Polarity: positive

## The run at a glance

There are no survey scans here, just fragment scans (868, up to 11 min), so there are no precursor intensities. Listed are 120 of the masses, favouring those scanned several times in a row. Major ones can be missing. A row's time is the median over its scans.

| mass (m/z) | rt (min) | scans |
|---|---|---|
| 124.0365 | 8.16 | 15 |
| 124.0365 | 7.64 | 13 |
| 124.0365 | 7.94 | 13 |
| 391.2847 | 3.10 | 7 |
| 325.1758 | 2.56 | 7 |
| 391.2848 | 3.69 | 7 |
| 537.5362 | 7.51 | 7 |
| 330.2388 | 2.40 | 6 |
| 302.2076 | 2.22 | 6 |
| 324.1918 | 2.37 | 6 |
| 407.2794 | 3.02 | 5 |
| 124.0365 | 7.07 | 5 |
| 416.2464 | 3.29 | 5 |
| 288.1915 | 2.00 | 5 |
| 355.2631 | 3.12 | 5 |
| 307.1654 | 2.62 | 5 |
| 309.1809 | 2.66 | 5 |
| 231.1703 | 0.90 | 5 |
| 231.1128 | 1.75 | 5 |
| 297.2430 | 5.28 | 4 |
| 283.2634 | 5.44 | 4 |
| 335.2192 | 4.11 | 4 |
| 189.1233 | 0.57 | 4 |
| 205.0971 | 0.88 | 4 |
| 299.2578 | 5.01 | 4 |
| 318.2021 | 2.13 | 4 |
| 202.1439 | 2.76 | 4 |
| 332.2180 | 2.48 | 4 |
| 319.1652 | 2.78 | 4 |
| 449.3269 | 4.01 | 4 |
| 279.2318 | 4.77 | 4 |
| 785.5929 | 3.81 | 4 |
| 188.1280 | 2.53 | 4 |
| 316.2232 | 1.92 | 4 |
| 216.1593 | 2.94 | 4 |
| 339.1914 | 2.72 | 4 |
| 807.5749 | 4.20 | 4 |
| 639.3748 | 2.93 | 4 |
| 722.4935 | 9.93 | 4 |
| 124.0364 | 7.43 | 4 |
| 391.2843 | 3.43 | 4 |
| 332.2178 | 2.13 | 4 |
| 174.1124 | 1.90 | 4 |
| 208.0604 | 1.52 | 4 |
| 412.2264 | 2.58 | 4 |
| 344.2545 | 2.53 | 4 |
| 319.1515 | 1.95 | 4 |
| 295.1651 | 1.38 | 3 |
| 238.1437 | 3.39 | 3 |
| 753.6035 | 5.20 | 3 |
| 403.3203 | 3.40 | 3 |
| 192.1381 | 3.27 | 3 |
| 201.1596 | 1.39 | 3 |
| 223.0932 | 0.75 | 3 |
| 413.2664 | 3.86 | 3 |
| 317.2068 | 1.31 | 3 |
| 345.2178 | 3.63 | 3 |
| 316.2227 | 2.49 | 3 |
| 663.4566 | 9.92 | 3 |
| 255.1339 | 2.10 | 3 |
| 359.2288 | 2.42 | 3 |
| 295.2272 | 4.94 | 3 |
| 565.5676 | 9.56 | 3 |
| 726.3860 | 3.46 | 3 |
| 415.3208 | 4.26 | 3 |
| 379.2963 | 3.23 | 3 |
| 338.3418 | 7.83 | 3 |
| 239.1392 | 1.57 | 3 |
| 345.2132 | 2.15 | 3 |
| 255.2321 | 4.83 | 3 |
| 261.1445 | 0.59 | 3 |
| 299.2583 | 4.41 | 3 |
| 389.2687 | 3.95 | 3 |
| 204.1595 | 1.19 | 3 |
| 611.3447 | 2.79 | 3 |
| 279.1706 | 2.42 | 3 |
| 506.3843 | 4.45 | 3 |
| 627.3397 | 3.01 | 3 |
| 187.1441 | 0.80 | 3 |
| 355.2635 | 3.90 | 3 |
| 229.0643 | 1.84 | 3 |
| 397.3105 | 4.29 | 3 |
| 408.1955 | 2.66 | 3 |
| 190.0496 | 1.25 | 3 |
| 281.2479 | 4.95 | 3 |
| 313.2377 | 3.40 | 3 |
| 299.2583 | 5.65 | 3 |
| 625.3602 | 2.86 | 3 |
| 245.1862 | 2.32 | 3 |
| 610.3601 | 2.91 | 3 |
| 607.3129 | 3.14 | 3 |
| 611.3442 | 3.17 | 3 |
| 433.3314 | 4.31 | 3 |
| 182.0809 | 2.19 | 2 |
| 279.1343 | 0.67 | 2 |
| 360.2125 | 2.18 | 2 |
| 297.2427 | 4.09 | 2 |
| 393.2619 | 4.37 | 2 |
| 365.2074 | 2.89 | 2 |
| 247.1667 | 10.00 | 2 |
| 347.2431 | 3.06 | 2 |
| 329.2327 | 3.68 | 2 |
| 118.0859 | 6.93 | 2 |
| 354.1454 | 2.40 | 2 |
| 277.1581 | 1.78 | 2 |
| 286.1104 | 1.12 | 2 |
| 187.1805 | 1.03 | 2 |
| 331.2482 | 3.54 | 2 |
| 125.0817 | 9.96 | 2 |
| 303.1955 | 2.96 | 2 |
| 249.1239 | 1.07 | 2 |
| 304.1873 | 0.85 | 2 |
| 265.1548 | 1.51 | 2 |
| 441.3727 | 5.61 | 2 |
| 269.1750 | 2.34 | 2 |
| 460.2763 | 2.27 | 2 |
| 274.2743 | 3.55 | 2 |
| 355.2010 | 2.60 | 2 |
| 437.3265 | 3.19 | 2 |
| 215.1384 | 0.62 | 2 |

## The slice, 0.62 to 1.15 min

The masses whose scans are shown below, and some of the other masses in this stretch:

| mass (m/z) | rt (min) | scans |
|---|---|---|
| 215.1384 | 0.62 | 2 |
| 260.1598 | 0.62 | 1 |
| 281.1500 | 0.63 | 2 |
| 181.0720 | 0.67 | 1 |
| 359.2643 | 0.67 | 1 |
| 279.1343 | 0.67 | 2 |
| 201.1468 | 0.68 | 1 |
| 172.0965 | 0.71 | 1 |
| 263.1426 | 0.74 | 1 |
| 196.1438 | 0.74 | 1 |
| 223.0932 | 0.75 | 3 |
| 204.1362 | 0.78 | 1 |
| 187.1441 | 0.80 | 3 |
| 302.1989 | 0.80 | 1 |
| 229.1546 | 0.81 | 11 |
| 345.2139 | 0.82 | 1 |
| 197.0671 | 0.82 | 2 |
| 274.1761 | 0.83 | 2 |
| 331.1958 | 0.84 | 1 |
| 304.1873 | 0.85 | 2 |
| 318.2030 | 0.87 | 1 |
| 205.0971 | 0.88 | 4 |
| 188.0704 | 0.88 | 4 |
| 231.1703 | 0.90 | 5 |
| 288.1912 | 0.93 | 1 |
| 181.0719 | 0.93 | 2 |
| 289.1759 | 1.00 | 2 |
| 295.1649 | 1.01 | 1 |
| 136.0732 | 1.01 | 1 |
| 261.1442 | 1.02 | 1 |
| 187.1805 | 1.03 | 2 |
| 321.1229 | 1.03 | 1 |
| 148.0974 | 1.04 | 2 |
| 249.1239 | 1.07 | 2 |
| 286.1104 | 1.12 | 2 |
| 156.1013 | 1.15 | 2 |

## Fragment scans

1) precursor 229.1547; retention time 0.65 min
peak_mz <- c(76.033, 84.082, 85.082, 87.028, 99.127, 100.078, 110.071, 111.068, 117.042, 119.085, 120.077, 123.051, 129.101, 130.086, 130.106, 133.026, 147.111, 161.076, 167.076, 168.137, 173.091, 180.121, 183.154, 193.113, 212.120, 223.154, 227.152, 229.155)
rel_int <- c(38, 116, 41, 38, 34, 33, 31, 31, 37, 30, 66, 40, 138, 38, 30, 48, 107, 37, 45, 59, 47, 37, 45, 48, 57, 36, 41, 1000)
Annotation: Tentative composition C11H21N2O3+. A better scan would help confirm this.

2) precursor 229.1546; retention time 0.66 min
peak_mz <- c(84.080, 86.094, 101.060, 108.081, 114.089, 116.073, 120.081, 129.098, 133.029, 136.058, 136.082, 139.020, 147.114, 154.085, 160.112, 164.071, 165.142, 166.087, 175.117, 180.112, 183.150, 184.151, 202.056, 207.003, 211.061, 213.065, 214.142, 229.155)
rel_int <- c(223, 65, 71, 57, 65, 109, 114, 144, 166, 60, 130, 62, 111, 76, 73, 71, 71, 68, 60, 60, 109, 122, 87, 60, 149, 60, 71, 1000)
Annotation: Tentative composition C11H21N2O3+. A better scan would help confirm this.

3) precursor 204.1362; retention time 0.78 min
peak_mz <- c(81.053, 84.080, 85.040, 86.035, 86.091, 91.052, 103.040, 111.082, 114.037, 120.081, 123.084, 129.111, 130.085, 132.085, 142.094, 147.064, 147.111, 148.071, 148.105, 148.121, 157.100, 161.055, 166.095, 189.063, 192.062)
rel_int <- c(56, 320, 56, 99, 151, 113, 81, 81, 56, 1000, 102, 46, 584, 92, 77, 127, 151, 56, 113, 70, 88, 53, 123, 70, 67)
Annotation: Small ions: 157.100 C12H13+, 120.081 C8H10N+, 84.080 C5H10N+. Commonly read as 120.081 (phenylalanine immonium), 84.080 (lysine or pipecolate immonium), though other structures fit. Formula: undetermined. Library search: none.

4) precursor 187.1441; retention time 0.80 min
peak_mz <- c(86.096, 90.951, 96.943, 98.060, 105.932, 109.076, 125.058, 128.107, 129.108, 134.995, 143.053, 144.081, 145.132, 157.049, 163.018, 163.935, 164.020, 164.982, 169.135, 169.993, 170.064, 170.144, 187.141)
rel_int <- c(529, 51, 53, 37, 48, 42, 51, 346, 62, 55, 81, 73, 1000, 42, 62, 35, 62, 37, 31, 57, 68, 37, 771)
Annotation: Small ions: 128.107 C7H14NO+, 86.096 C5H12N+. Commonly read as 86.096 (leucine or isoleucine immonium), though other structures fit. Formula: undetermined. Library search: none.

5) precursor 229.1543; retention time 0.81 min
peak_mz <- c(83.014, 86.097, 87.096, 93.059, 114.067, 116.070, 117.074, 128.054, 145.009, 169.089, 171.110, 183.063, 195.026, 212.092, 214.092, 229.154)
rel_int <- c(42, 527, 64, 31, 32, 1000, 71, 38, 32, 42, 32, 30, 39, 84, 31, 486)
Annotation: C11H21N2O3+; most likely C11H20N2O3 as [M+H]+. No structure assigned. A better scan would help confirm this. Confidence 0.92.
Assigned peaks:
  m/z 83.014 C4H3O2+
  m/z 86.097 C5H12N+
  m/z 116.070 C5H10NO2+
  m/z 229.154 precursor

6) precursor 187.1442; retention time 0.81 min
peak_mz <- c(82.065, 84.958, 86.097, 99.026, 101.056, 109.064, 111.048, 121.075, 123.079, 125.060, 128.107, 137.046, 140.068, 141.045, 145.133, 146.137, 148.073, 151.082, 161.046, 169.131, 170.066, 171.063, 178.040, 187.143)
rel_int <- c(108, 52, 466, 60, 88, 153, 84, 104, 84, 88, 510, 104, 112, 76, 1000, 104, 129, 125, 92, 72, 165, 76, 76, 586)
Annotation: Tentatively N-(5-acetamidopentyl)acetamide, CC(=O)NCCCCCNC(C)=O (C9H18N2O2, [M+H]+). Confidence 0.61. Class: Carboxylic acids and derivatives.
Possible structures for C9H18N2O2 [M+H]+ (probability):
  N-(5-acetamidopentyl)acetamide, CC(=O)NCCCCCNC(C)=O 61%
  something else 39%
Assigned peaks:
  m/z 82.065 C5H8N+
  m/z 86.097 C5H12N+
  m/z 128.107 C7H14NO+ loss of C2H5NO
  m/z 145.133 C7H17N2O+ loss of C2H2O
  m/z 187.143 precursor

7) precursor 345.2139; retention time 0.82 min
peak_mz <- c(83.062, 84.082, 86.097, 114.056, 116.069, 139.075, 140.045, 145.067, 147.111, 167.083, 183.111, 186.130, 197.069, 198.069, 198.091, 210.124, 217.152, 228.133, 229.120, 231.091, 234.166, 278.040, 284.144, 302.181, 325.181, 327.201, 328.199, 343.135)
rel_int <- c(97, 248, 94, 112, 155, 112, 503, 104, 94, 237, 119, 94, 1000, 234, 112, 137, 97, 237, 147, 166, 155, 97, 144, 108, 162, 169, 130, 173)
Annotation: Small ions: 140.045 C5H6N3O2+, 86.097 C5H12N+. Formula: undetermined. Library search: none.

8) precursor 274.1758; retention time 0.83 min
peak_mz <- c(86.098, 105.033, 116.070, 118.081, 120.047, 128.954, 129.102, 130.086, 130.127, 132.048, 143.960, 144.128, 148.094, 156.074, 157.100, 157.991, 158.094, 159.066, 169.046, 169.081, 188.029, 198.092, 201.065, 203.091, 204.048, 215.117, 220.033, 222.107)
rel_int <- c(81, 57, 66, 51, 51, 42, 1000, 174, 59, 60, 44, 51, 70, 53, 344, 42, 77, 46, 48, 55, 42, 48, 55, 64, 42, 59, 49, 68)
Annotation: Small ions: 129.102 C6H13N2O+, 116.070 C5H10NO2+. Formula: undetermined. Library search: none.

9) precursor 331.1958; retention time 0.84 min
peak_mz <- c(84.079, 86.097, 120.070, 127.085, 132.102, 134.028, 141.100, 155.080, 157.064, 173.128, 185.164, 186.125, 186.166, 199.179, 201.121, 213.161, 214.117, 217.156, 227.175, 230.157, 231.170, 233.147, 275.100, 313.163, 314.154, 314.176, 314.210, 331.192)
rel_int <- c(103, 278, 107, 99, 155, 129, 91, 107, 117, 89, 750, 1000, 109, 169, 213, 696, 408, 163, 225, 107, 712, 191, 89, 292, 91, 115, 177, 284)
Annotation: Small ions: 173.128 C8H17N2O2+, 132.102 C6H14NO2+. Formula: undetermined. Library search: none.

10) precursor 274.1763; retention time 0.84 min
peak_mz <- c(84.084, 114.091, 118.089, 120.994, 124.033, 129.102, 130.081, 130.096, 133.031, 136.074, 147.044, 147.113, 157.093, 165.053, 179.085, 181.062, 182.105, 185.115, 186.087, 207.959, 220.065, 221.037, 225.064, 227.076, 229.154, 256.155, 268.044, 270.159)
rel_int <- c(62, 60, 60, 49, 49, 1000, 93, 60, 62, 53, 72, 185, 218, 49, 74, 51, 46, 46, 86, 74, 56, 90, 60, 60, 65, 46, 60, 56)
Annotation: Tentative composition C12H24N3O4+. Confidence 0.55.
Possible structures for C12H23N3O4 [M+H]+ (probability):
  Gly-Val-Val, CC(C)C(NC(=O)C(NC(=O)CN)C(C)C)C(=O)O 19%
  something else 81%
Assigned peaks:
  m/z 114.091 C6H12NO+
  m/z 129.102 C6H13N2O+
  m/z 147.044 C9H7O2+
  m/z 147.113 C6H15N2O2+
  m/z 186.087 C7H12N3O3+ loss of C5H12O
  m/z 229.154 C11H21N2O3+ loss of CH3NO

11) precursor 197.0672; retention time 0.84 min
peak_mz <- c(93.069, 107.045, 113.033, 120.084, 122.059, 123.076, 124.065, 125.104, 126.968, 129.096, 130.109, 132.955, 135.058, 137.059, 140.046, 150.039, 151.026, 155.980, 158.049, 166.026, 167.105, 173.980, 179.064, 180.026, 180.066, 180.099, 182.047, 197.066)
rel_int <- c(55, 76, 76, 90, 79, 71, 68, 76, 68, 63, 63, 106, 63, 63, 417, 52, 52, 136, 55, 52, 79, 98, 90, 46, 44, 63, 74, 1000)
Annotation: Composition C7H9N4O3+; not identified further. A better scan would help confirm this.

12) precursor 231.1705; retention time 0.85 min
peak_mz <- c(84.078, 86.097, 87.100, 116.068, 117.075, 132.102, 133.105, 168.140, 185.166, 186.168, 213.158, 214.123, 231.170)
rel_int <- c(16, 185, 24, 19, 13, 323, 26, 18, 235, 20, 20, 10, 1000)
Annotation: C11H23N2O3+; most likely C11H22N2O3 as [M+H]+. No structure assigned. Confidence 0.93. Class: Carboxylic acids and derivatives. A better scan would help confirm this.
Possible structures for C11H22N2O3 [M+H]+ (probability):
  Valylleucine, CC(C)CC(NC(=O)C(N)C(C)C)C(=O)O 7%
  ValylIsoleucine, CCC(C)C(NC(=O)C(N)C(C)C)C(=O)O 6%
  Leucylvaline, CC(C)CC(N)C(=O)NC(C(=O)O)C(C)C 5%
  CCCCNCC(=O)NC(C(=O)O)C(C)C 3%
  2-(5-aminopentanoylamino)-4-methylpentanoic acid, CC(C)CC(NC(=O)CCCCN)C(=O)O 3%
  something else 76%
Assigned peaks:
  m/z 86.097 C5H12N+
  m/z 132.102 C6H14NO2+ loss of C5H9NO
  m/z 231.170 precursor

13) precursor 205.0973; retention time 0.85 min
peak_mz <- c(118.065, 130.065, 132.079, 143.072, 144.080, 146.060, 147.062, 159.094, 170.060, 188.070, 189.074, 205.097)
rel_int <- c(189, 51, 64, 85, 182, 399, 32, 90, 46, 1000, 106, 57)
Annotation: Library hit: Tryptophan; C11H12N2O2; [M+H]+; NC(Cc1c[nH]c2ccccc12)C(=O)O. The isomer O=C(O)CNCc1c[nH]c2ccccc12 fits about as well.
Assigned peaks:
  m/z 118.065 C8H8N+ loss of C3H5NO2
  m/z 130.065 C9H8N+ loss of C2H5NO2
  m/z 144.080 C10H10N+ loss of CH3NO2
  m/z 146.060 C9H8NO+ loss of C2H5NO
  m/z 170.060 C11H8NO+ loss of H2O + NH3
  m/z 188.070 C11H10NO2+ loss of NH3
  m/z 205.097 precursor

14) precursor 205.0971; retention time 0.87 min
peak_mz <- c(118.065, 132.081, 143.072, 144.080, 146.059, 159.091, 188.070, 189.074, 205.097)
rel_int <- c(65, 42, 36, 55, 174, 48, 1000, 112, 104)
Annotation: Tryptophan, C11H12N2O2, [M+H]+, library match (level 2). SMILES NC(Cc1c[nH]c2ccccc12)C(=O)O Alternative with the same formula: O=C(O)CNCc1c[nH]c2ccccc12.
Assigned peaks:
  m/z 118.065 C8H8N+ loss of C3H5NO2
  m/z 132.081 C9H10N+ loss of C2H3NO2
  m/z 144.080 C10H10N+ loss of CH3NO2
  m/z 146.059 C9H8NO+ loss of C2H5NO
  m/z 159.091 C10H11N2+ loss of CH2O2
  m/z 188.070 C11H10NO2+ loss of NH3
  m/z 205.097 precursor

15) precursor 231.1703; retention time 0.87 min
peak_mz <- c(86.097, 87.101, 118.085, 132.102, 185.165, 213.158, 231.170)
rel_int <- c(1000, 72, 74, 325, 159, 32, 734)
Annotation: C11H23N2O3+; most likely C11H22N2O3 as [M+H]+. No structure assigned. Confidence 0.92. Class: Carboxylic acids and derivatives. A better scan would help confirm this.
Assigned peaks:
  m/z 86.097 C5H12N+
  m/z 132.102 C6H14NO2+ loss of C5H9NO
  m/z 185.165 C10H21N2O+ loss of CH2O2
  m/z 231.170 precursor

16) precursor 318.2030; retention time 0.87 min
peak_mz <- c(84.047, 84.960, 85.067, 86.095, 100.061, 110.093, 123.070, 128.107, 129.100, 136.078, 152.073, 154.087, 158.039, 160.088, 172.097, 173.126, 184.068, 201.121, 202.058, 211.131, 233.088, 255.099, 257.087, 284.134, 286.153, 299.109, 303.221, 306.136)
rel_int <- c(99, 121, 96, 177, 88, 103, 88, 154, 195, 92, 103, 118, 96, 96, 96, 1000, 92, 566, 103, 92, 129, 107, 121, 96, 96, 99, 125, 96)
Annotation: Small ions: 172.097 C8H14NO3+, 154.087 C8H12NO2+, 128.107 C7H14NO+. Formula: undetermined. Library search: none.

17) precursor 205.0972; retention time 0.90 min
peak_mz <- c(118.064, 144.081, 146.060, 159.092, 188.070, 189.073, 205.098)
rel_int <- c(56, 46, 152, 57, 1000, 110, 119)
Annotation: Putatively Tryptophan (C11H12N2O2, [M+H]+): NC(Cc1c[nH]c2ccccc12)C(=O)O Ambiguous: O=C(O)CNCc1c[nH]c2ccccc12 fits too.
Assigned peaks:
  m/z 118.064 C8H8N+ loss of C3H5NO2
  m/z 144.081 C10H10N+ loss of CH3NO2
  m/z 146.060 C9H8NO+ loss of C2H5NO
  m/z 159.092 C10H11N2+ loss of CH2O2
  m/z 188.070 C11H10NO2+ loss of NH3
  m/z 205.098 precursor

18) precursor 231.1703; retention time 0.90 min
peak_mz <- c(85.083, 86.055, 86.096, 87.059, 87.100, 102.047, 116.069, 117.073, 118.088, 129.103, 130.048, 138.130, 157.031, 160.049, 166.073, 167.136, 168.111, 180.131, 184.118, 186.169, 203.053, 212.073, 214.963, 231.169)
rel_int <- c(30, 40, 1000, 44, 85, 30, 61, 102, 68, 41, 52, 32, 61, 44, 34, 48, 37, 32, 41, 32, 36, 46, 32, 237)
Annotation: C11H23N2O3+; most likely C11H22N2O3 as [M+H]+. No structure assigned. Confidence 0.85. Class: Carboxylic acids and derivatives.
Assigned peaks:
  m/z 86.096 C5H12N+
  m/z 129.103 C6H13N2O+
  m/z 231.169 precursor

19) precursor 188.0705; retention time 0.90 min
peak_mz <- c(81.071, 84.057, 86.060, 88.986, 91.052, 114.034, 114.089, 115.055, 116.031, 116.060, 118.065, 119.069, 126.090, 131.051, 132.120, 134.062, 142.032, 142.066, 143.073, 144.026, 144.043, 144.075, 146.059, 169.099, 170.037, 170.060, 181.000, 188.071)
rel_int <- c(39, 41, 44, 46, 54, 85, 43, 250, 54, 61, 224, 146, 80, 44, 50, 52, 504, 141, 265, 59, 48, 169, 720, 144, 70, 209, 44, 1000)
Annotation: Comes out with scan 13, and the two masses fit one molecule, C11H12N2O2, as [M+H]+ there and [M+H-NH3]+ here. The ion is then C11H10NO2+.
Assigned peaks:
  m/z 118.065 C8H8N+ loss of C3H2O2
  m/z 143.073 C10H9N+•
  m/z 146.059 C9H8NO+ loss of C2H2O
  m/z 170.060 C11H8NO+ loss of H2O
  m/z 188.071 precursor

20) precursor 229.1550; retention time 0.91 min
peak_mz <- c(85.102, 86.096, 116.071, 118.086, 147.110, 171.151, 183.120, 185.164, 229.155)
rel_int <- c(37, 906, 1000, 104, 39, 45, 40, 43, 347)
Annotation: C11H21N2O3+; most likely C11H20N2O3 as [M+H]+. No structure assigned. Confidence 0.96.
Possible structures for C11H20N2O3 [M+H]+ (probability):
  H-Ile-Pro-OH, CCC(C)C(N)C(=O)N1CCCC1C(=O)O 18%
  Leucylproline, CC(C)CC(N)C(=O)N1CCCC1C(=O)O 14%
  something else 68%
Assigned peaks:
  m/z 86.096 C5H12N+
  m/z 116.071 C5H10NO2+
  m/z 118.086 C5H12NO2+
  m/z 185.164 C10H21N2O+ loss of CO2
  m/z 229.155 precursor

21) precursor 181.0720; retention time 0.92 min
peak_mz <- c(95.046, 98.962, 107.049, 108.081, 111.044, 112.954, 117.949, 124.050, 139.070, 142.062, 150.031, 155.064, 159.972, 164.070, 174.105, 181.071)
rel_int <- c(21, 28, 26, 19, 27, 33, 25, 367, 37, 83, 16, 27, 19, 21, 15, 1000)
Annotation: C7H9N4O2+; most likely C7H8N4O2 as [M+H]+. No structure assigned. Confidence 0.92.
Possible structures for C7H8N4O2 [M+H]+ (probability):
  Theophylline, Cn1c(=O)c2[nH]cnc2n(C)c1=O 33%
  Cn1c2ncnc-2c(O)n(C)c1=O 10%
  7,9-dimethyl-3H-purine-6,8-dione, Cn1c(=O)n(C)c2c(=O)nc[nH]c21 10%
  something else 47%
Assigned peaks:
  m/z 124.050 C5H6N3O+ loss of C2H3NO
  m/z 142.062 C5H8N3O2+ loss of C2HN
  m/z 181.071 precursor

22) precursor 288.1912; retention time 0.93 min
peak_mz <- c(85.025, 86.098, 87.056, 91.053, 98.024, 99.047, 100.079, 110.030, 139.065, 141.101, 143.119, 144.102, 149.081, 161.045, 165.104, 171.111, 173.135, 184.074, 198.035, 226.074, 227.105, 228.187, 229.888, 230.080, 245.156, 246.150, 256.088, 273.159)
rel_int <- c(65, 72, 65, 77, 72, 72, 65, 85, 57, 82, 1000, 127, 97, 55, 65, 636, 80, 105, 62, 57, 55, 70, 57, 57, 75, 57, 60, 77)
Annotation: Tentative composition C13H26N3O4+. Confidence 0.57.
Possible structures for C13H25N3O4 [M+H]+ (probability):
  Gly-Ile-Val, CCC(C)C(NC(=O)CN)C(=O)NC(C(=O)O)C(C)C 21%
  Gly-Leu-Val, CC(C)CC(NC(=O)CN)C(=O)NC(C(=O)O)C(C)C 11%
  Leu-Gly-Val, CC(C)CC(N)C(=O)NCC(=O)NC(C(=O)O)C(C)C 3%
  something else 65%
Assigned peaks:
  m/z 87.056 C3H7N2O+
  m/z 91.053 C7H7+
  m/z 98.024 C4H4NO2+
  m/z 141.101 C7H13N2O+
  m/z 143.119 C7H15N2O+
  m/z 144.102 C7H14NO2+
  m/z 149.081 C6H13O4+

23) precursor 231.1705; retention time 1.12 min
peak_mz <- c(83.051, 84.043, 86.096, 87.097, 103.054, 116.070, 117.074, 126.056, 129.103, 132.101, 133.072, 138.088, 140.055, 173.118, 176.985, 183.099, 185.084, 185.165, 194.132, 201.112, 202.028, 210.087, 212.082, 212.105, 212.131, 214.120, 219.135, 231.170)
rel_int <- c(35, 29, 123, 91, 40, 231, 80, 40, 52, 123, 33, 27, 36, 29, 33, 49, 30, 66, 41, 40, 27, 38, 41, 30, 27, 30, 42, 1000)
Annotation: Tentative composition C11H23N2O3+.

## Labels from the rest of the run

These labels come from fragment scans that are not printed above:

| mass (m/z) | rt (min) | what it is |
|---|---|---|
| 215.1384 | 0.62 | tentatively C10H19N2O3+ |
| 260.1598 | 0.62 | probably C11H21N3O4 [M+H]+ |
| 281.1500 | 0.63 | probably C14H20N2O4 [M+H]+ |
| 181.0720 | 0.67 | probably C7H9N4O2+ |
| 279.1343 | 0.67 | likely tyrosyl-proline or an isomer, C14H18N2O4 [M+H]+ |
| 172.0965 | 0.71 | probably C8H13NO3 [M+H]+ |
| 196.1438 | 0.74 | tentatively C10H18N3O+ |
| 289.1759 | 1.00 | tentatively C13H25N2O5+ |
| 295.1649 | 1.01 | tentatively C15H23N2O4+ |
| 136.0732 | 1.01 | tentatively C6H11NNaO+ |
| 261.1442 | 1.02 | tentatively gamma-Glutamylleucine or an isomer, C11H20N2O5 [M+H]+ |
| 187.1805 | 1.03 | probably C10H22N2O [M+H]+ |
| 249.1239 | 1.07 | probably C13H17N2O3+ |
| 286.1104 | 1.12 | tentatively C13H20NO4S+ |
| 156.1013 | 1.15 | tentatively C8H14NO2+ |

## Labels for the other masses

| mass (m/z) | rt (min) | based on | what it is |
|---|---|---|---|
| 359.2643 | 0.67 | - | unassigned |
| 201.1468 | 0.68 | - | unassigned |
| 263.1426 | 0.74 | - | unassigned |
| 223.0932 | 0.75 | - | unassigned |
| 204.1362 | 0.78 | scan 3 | unassigned |
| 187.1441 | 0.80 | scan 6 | tentatively N-(5-acetamidopentyl)acetamide, C9H18N2O2 [M+H]+ |
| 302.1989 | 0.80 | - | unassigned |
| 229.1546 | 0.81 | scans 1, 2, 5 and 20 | probably C11H20N2O3 [M+H]+ |
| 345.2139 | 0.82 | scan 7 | unassigned |
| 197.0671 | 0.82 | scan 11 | probably C7H9N4O3+ |
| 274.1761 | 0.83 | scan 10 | tentatively C12H24N3O4+ |
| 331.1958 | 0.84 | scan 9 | unassigned |
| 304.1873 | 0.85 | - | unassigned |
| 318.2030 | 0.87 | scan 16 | unassigned |
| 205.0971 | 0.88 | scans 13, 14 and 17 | putatively Tryptophan or an isomer, C11H12N2O2 [M+H]+ |
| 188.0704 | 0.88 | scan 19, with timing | probably [M+H-NH3]+ of the molecule that gives 205.0971 (putatively Tryptophan or an isomer) |
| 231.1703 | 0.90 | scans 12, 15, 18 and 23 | probably C11H22N2O3 [M+H]+ |
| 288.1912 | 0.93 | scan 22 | tentatively C13H26N3O4+ |
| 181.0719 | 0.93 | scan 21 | probably C7H8N4O2 [M+H]+ |
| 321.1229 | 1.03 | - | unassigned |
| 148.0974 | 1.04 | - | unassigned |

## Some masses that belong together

- At 0.88 min, 2 masses probably come from one molecule, putatively Tryptophan or an isomer (C11H12N2O2): 205.0971 [M+H]+ and 188.0704 [M+H-NH3]+.